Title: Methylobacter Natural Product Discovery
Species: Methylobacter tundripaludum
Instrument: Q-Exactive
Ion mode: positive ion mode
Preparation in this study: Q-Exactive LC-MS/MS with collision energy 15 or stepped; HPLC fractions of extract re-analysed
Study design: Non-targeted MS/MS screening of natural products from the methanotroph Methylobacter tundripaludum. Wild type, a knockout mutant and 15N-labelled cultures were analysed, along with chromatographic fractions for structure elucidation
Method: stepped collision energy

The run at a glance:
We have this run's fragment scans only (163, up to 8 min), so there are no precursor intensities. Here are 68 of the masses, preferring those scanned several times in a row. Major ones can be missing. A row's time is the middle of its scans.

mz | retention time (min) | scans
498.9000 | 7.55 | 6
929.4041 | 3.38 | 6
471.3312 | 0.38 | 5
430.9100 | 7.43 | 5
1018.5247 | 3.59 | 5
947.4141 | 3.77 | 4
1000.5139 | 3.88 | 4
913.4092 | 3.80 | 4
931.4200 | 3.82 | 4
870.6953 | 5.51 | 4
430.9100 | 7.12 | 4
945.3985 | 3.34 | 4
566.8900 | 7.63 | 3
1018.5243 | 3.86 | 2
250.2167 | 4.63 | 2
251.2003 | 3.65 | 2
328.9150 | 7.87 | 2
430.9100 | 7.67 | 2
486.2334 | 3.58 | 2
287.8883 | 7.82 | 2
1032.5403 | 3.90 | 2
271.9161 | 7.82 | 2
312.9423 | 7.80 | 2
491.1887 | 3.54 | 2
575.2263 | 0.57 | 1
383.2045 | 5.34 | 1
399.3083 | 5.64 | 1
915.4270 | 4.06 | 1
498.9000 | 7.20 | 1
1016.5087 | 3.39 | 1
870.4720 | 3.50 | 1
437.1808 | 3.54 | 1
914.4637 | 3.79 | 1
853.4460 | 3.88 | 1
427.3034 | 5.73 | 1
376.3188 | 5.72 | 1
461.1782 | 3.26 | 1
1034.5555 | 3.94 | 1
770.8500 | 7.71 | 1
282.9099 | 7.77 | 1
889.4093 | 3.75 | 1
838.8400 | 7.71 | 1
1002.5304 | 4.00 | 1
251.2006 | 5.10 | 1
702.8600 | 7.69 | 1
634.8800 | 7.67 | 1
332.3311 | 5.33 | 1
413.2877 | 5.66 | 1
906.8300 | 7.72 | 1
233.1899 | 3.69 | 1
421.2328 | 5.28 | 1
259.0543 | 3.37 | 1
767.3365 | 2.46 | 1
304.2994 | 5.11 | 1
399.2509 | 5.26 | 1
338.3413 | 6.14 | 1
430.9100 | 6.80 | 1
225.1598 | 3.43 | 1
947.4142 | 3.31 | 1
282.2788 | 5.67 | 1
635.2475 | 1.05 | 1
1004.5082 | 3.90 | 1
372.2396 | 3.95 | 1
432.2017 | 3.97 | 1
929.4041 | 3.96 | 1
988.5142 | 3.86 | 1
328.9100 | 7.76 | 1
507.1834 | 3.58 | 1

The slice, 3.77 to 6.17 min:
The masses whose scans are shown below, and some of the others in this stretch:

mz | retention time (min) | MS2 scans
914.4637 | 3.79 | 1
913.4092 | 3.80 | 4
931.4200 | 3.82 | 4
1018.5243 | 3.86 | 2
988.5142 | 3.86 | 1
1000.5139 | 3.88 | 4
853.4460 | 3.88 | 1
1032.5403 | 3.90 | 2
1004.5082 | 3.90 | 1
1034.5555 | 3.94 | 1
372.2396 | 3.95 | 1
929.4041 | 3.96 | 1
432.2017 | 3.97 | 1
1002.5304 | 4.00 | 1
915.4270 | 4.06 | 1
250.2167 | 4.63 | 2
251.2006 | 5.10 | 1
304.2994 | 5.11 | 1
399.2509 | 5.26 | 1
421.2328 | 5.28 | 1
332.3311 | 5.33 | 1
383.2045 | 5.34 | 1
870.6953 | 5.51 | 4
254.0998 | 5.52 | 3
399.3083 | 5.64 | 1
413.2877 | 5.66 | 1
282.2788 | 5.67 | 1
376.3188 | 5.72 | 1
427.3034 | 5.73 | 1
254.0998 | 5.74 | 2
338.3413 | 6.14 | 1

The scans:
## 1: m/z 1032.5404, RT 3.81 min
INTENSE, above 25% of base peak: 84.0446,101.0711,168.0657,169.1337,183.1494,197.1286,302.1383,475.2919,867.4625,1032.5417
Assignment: Low-mass fragments fit 169.1337 C9H17N2O+, 168.0657 C8H10NO3+, 101.0711 C4H9N2O+, 84.0446 C4H6NO+. Commonly read as 84.0446 (glutamate or glutamine fragment), though other structures fit. Formula: undetermined. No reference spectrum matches.

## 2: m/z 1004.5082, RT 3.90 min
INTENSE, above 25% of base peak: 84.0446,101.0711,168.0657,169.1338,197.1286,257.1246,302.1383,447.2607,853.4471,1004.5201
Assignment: Best ion formula, uncertain: C50H70N9O13+.
Assigned peaks:
  84.0446 = C4H6NO+
  101.0711 = C4H9N2O+
  168.0657 = C8H10NO3+
  169.1338 = C9H17N2O+
  197.1286 = C10H17N2O2+
  302.1383 = C17H20NO4+
  1004.5201 = C50H70N9O13+ (precursor)

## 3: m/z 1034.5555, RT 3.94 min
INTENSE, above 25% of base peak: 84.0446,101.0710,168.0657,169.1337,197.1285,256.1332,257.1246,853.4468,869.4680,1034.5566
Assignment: Low-mass fragments fit 169.1337 C9H17N2O+, 168.0657 C8H10NO3+, 101.0710 C4H9N2O+, 84.0446 C4H6NO+. Commonly read as 84.0446 (glutamate or glutamine fragment), though other structures fit. Formula: undetermined. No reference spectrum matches.

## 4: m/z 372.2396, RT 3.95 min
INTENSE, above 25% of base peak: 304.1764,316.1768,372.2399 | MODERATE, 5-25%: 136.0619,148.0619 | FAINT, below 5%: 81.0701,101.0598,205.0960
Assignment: Losses from the precursor: C4H8 to 316.1768, C5H8 to 304.1764. Formula candidates: C20H30N5O2+, score 0.51. The first would be C20H29N5O2 as [M+H]+. Under C20H30N5O2+: assigned ions: 316.1768 C16H22N5O2+, 304.1764 C15H22N5O2+, 148.0619 C6H6N5+, 136.0619 C5H6N5+, 81.0701 C6H9+. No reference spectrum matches.

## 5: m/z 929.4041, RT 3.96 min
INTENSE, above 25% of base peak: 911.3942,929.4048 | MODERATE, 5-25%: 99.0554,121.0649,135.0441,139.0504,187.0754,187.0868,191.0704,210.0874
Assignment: C46H57N8O13+; most likely C46H56N8O13 as [M+H]+. No structure assigned. A better scan would help confirm this.
Assigned peaks:
  99.0554 = C4H7N2O+
  121.0649 = C8H9O+
  135.0441 = C8H7O2+
  139.0504 = C6H7N2O2+
  187.0754 = C12H11O2+
  187.0868 = C11H11N2O+
  191.0704 = C11H11O3+
  210.0874 = C9H12N3O3+
  911.3942 = C46H55N8O12+ (loss of H2O)
  929.4048 = C46H57N8O13+ (precursor)

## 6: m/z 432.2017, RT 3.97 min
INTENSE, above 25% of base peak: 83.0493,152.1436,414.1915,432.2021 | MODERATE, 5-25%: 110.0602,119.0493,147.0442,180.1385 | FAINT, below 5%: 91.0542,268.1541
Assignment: Level 4: C23H30NO7+.
Assigned peaks:
  83.0493 = C5H7O+
  110.0602 = C6H8NO+
  119.0493 = C8H7O+
  147.0442 = C9H7O2+
  152.1436 = C10H18N+
  180.1385 = C11H18NO+
  414.1915 = C23H28NO6+ (loss of H2O)
  432.2021 = C23H30NO7+ (precursor)

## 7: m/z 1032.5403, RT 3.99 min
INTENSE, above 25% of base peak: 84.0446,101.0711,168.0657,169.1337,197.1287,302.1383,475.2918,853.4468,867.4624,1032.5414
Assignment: Low-mass fragments fit 169.1337 C9H17N2O+, 168.0657 C8H10NO3+, 101.0711 C4H9N2O+, 84.0446 C4H6NO+. Commonly read as 84.0446 (glutamate or glutamine fragment), though other structures fit. Formula: undetermined. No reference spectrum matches.

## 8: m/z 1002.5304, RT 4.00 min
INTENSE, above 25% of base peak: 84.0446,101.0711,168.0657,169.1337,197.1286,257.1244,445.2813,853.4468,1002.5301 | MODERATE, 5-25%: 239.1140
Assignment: Low-mass fragments fit 169.1337 C9H17N2O+, 168.0657 C8H10NO3+, 101.0711 C4H9N2O+, 84.0446 C4H6NO+. Commonly read as 84.0446 (glutamate or glutamine fragment), though other structures fit. Formula: undetermined. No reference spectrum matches.

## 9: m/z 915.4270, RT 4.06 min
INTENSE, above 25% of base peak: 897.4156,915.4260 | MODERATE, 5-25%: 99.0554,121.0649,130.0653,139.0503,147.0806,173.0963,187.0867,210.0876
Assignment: C46H59N8O12+; most likely C46H58N8O12 as [M+H]+. No structure assigned.
Assigned peaks:
  99.0554 = C4H7N2O+
  121.0649 = C8H9O+
  130.0653 = C9H8N+
  139.0503 = C6H7N2O2+
  147.0806 = C10H11O+
  173.0963 = C12H13O+
  187.0867 = C11H11N2O+
  210.0876 = C9H12N3O3+
  897.4156 = C46H57N8O11+ (loss of H2O)
  915.4260 = C46H59N8O12+ (precursor)

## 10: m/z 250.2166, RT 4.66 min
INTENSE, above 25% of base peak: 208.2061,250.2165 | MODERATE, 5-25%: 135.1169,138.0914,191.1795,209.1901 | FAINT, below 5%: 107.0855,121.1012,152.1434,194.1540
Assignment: Composition C16H28NO+; not identified further.
Assigned peaks:
  107.0855 = C8H11+ (loss of C8H17NO)
  121.1012 = C9H13+ (loss of C7H15NO)
  135.1169 = C10H15+ (loss of C6H13NO)
  138.0914 = C8H12NO+ (loss of C8H16)
  152.1434 = C10H18N+ (loss of C6H10O)
  191.1795 = C14H23+ (loss of C2H5NO)
  194.1540 = C12H20NO+ (loss of C4H8)
  208.2061 = C14H26N+ (loss of C2H2O)
  209.1901 = C14H25O+ (loss of C2H3N)
  250.2165 = C16H28NO+ (precursor)

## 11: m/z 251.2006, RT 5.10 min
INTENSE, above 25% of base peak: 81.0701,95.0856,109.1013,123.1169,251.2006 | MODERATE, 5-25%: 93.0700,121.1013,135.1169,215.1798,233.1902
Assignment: Composition C16H27O2+; not identified further. Class: Fatty Acyls.
Assigned peaks:
  81.0701 = C6H9+ (loss of C10H18O2)
  93.0700 = C7H9+ (loss of C9H18O2)
  95.0856 = C7H11+ (loss of C9H16O2)
  109.1013 = C8H13+ (loss of C8H14O2)
  121.1013 = C9H13+ (loss of C7H14O2)
  123.1169 = C9H15+ (loss of C7H12O2)
  135.1169 = C10H15+ (loss of C6H12O2)
  215.1798 = C16H23+ (loss of 2 H2O)
  233.1902 = C16H25O+ (loss of H2O)
  251.2006 = C16H27O2+ (precursor)

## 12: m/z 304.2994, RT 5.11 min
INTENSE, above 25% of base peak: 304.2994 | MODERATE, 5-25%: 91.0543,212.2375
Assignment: [M]+ of C21H38N: Benzododecinium, CCCCCCCCCCCC[N+](C)(C)Cc1ccccc1, or an isomer much like it. Class: Benzene and substituted derivatives.
Assigned peaks:
  91.0543 = C7H7+
  212.2375 = C14H30N+ (loss of C7H8)
  304.2994 = C21H38N+ (precursor)

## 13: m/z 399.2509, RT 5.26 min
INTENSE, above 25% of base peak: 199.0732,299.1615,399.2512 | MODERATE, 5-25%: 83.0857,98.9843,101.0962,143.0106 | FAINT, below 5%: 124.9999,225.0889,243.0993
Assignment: Tri(butoxyethyl)phosphate, C18H39O7P, [M+H]+, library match (level 2). SMILES CCCCOCCOP(=O)(OCCOCCCC)OCCOCCCC. (Organic acids and derivatives / Organic phosphoric acids and derivatives).
Assigned peaks:
  83.0857 = C6H11+
  98.9843 = H4O4P+
  101.0962 = C6H13O+ from *CCOCCCC
  124.9999 = C2H6O4P+
  143.0106 = C2H8O5P+
  199.0732 = C6H16O5P+
  225.0889 = C8H18O5P+ (loss of C10H22O2)
  243.0993 = C8H20O6P+ (loss of C10H20O)
  299.1615 = C12H28O6P+ from *OP(=O)(OCCOCCCC)OCCOCCCC
  399.2512 = C18H40O7P+ (precursor)

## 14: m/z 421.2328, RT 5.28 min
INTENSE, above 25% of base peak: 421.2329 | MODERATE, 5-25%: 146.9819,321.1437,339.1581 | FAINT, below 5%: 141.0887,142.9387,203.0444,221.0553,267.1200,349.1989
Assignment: Comes out with scan 13, and together they fit one molecule, C18H39O7P, as [M+H]+ there and [M+Na]+ here. The ion is then C18H39NaO7P+.
Assigned peaks:
  141.0887 = C6H14NaO2+
  146.9819 = C2H5NaO4P+
  203.0444 = C6H13NaO4P+
  221.0553 = C6H15NaO5P+
  321.1437 = C12H27NaO6P+ (loss of C6H12O)
  421.2329 = C18H39NaO7P+ (precursor)
Structure candidates for C18H39O7P [M+Na]+, most likely first:
  17% Tri(butoxyethyl)phosphate, CCCCOCCOP(=O)(OCCOCCCC)OCCOCCCC
  83% something else

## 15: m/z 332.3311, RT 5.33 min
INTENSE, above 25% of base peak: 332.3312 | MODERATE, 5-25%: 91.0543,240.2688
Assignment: [M]+ of C23H42N: Benzyl-dimethyl-tetradecylammonium, CCCCCCCCCCCCCC[N+](C)(C)Cc1ccccc1, or an isomer much like it. Class: Benzene and substituted derivatives.
Assigned peaks:
  91.0543 = C7H7+
  240.2688 = C16H34N+ (loss of C7H8)
  332.3312 = C23H42N+ (precursor)

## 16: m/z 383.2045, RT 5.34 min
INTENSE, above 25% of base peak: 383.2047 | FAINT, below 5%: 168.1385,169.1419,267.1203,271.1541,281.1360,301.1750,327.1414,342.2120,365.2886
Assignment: Best ion formula, uncertain: C18H32NaO7+.

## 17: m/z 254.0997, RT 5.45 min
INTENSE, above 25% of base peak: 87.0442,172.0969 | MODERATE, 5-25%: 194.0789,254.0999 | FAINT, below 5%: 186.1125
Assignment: Tentatively 2-[acetyl(2-acetyloxyethyl)amino]ethyl acetate, CC(=O)OCCN(CCOC(C)=O)C(C)=O (C10H17NO5, [M+Na]+). Class: Carboxylic acids and derivatives.
Assigned peaks:
  87.0442 = C4H7O2+ (loss of C6H10NNaO3)
  172.0969 = C8H14NO3+ (loss of C2H3NaO2)
  194.0789 = C8H13NNaO3+ (loss of C2H4O2)
  254.0999 = C10H17NNaO5+ (precursor)
Structure candidates for C10H17NO5 [M+Na]+, most likely first:
  65% 2-[acetyl(2-acetyloxyethyl)amino]ethyl acetate, CC(=O)OCCN(CCOC(C)=O)C(C)=O
  35% something else

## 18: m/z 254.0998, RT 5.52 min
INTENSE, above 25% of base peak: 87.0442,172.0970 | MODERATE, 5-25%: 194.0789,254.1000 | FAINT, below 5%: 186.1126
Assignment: Tentatively 2-[acetyl(2-acetyloxyethyl)amino]ethyl acetate, CC(=O)OCCN(CCOC(C)=O)C(C)=O (C10H17NO5, [M+Na]+). Class: Carboxylic acids and derivatives.
Assigned peaks:
  87.0442 = C4H7O2+ (loss of C6H10NNaO3)
  172.0970 = C8H14NO3+ (loss of C2H3NaO2)
  194.0789 = C8H13NNaO3+ (loss of C2H4O2)
  254.1000 = C10H17NNaO5+ (precursor)
Structure candidates for C10H17NO5 [M+Na]+, most likely first:
  65% 2-[acetyl(2-acetyloxyethyl)amino]ethyl acetate, CC(=O)OCCN(CCOC(C)=O)C(C)=O
  35% something else

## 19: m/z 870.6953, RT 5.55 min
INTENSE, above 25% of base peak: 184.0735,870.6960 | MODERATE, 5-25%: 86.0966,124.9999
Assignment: C50H97NO8P+; most likely C50H96NO8P as [M+H]+. No structure assigned. Class: Glycerophospholipids.
Assigned peaks:
  86.0966 = C5H12N+
  124.9999 = C2H6O4P+
  184.0735 = C5H15NO4P+
  870.6960 = C50H97NO8P+ (precursor)

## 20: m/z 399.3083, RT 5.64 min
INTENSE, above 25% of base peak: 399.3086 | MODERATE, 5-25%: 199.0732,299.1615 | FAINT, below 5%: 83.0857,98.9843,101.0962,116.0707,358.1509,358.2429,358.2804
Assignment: Low-mass fragments fit 116.0707 C5H10NO2+, 101.0962 C6H13O+, 83.0857 C6H11+. Formula: undetermined. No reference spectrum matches.

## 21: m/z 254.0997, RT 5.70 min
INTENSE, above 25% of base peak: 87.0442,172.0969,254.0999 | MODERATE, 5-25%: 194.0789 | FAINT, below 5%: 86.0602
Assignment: Tentatively 2-[acetyl(2-acetyloxyethyl)amino]ethyl acetate, CC(=O)OCCN(CCOC(C)=O)C(C)=O (C10H17NO5, [M+Na]+). Class: Carboxylic acids and derivatives.
Assigned peaks:
  87.0442 = C4H7O2+ (loss of C6H10NNaO3)
  172.0969 = C8H14NO3+ (loss of C2H3NaO2)
  194.0789 = C8H13NNaO3+ (loss of C2H4O2)
  254.0999 = C10H17NNaO5+ (precursor)
Structure candidates for C10H17NO5 [M+Na]+, most likely first:
  65% 2-[acetyl(2-acetyloxyethyl)amino]ethyl acetate, CC(=O)OCCN(CCOC(C)=O)C(C)=O
  35% something else

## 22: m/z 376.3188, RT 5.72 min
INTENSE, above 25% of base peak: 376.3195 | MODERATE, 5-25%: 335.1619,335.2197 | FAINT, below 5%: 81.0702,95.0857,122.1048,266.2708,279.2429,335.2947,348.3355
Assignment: Low-mass fragments fit 95.0857 C7H11+, 81.0702 C6H9+. Formula: undetermined. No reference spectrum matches.

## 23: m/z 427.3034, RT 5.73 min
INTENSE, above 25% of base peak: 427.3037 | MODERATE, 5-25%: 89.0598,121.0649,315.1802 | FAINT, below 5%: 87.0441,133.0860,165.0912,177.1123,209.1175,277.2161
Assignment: Tentatively CC(C)(C)CC(C)(C)c1ccc(OCCOCCOCCOCCOCCO)cc1 (C24H42O6, [M+H]+). Class: Benzene and substituted derivatives.
Assigned peaks:
  87.0441 = C4H7O2+
  121.0649 = C8H9O+
  165.0912 = C10H13O2+
  209.1175 = C12H17O3+
  277.2161 = C18H29O2+ (loss of C6H14O4)
  315.1802 = C16H27O6+ (loss of C8H16)
  427.3037 = C24H43O6+ (precursor)
Structure candidates for C24H42O6 [M+H]+, most likely first:
  65% CC(C)(C)CC(C)(C)c1ccc(OCCOCCOCCOCCOCCO)cc1
  4% CCCCCC(C)(C)c1ccc(OCCOCCOCCOCCOCCO)cc1
  31% something else

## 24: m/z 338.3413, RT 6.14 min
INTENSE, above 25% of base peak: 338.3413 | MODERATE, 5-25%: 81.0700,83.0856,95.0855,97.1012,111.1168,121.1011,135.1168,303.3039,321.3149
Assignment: FA 22:1 amide, C22H43NO, [M+H]+ (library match). Double-bond position and branching are not determined. Belongs to fatty acid amide.
Assigned peaks:
  81.0700 = C6H9+
  83.0856 = C6H11+
  95.0855 = C7H11+
  97.1012 = C7H13+
  111.1168 = C8H15+
  121.1011 = C9H13+
  135.1168 = C10H15+
  303.3039 = C22H39+ (loss of H2O + NH3)
  321.3149 = C22H41O+ (loss of NH3)
  338.3413 = C22H44NO+ (precursor)

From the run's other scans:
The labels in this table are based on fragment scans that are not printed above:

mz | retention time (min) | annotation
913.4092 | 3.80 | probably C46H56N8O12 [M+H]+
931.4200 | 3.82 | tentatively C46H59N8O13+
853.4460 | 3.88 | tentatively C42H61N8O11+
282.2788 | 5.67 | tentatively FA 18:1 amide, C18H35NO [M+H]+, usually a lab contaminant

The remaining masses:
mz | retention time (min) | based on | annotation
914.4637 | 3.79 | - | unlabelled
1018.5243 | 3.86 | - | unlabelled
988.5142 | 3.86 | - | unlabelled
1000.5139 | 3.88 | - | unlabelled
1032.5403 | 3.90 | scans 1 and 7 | unlabelled
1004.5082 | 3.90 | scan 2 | tentatively C50H70N9O13+
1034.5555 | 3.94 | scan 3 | unlabelled
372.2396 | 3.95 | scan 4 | unlabelled
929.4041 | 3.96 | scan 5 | probably C46H56N8O13 [M+H]+
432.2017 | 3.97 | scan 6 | C23H30NO7+
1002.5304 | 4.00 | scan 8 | unlabelled
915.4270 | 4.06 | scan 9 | probably C46H58N8O12 [M+H]+
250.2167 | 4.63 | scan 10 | C16H28NO+
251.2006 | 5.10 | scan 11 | C16H27O2+
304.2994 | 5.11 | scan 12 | Benzododecinium or an isomer, C21H38N [M]+, usually a lab contaminant
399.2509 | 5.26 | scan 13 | putatively Tri(butoxyethyl)phosphate, C18H39O7P [M+H]+, usually a lab contaminant
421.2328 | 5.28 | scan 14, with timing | probably [M+Na]+ of the molecule that gives 399.2509 (putatively Tri(butoxyethyl)phosphate), usually a lab contaminant
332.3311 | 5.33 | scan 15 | Benzyl-dimethyl-tetradecylammonium or an isomer, C23H42N [M]+, usually a lab contaminant
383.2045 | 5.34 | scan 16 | tentatively C18H32NaO7+
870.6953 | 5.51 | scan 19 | probably C50H96NO8P [M+H]+
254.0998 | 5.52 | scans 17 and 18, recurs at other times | tentatively 2-[acetyl(2-acetyloxyethyl)amino]ethyl acetate, C10H17NO5 [M+Na]+, usually a lab contaminant (perhaps background, or a peak's tail)
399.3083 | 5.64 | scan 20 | unlabelled
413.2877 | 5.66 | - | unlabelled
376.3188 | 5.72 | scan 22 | unlabelled
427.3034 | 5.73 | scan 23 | tentatively CC(C)(C)CC(C)(C)c1ccc(OCCOCCOCCOCCOCCO)cc1, C24H42O6 [M+H]+, usually a lab contaminant
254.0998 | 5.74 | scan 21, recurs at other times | tentatively 2-[acetyl(2-acetyloxyethyl)amino]ethyl acetate, C10H17NO5 [M+Na]+, usually a lab contaminant (perhaps background, or a peak's tail)
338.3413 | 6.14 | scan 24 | putatively FA 22:1 amide, C22H43NO [M+H]+, usually a lab contaminant

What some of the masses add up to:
- At 5.26 min, 2 masses probably come from one molecule, putatively Tri(butoxyethyl)phosphate (C18H39O7P), usually a lab contaminant: 399.2509 [M+H]+ and 421.2328 [M+Na]+.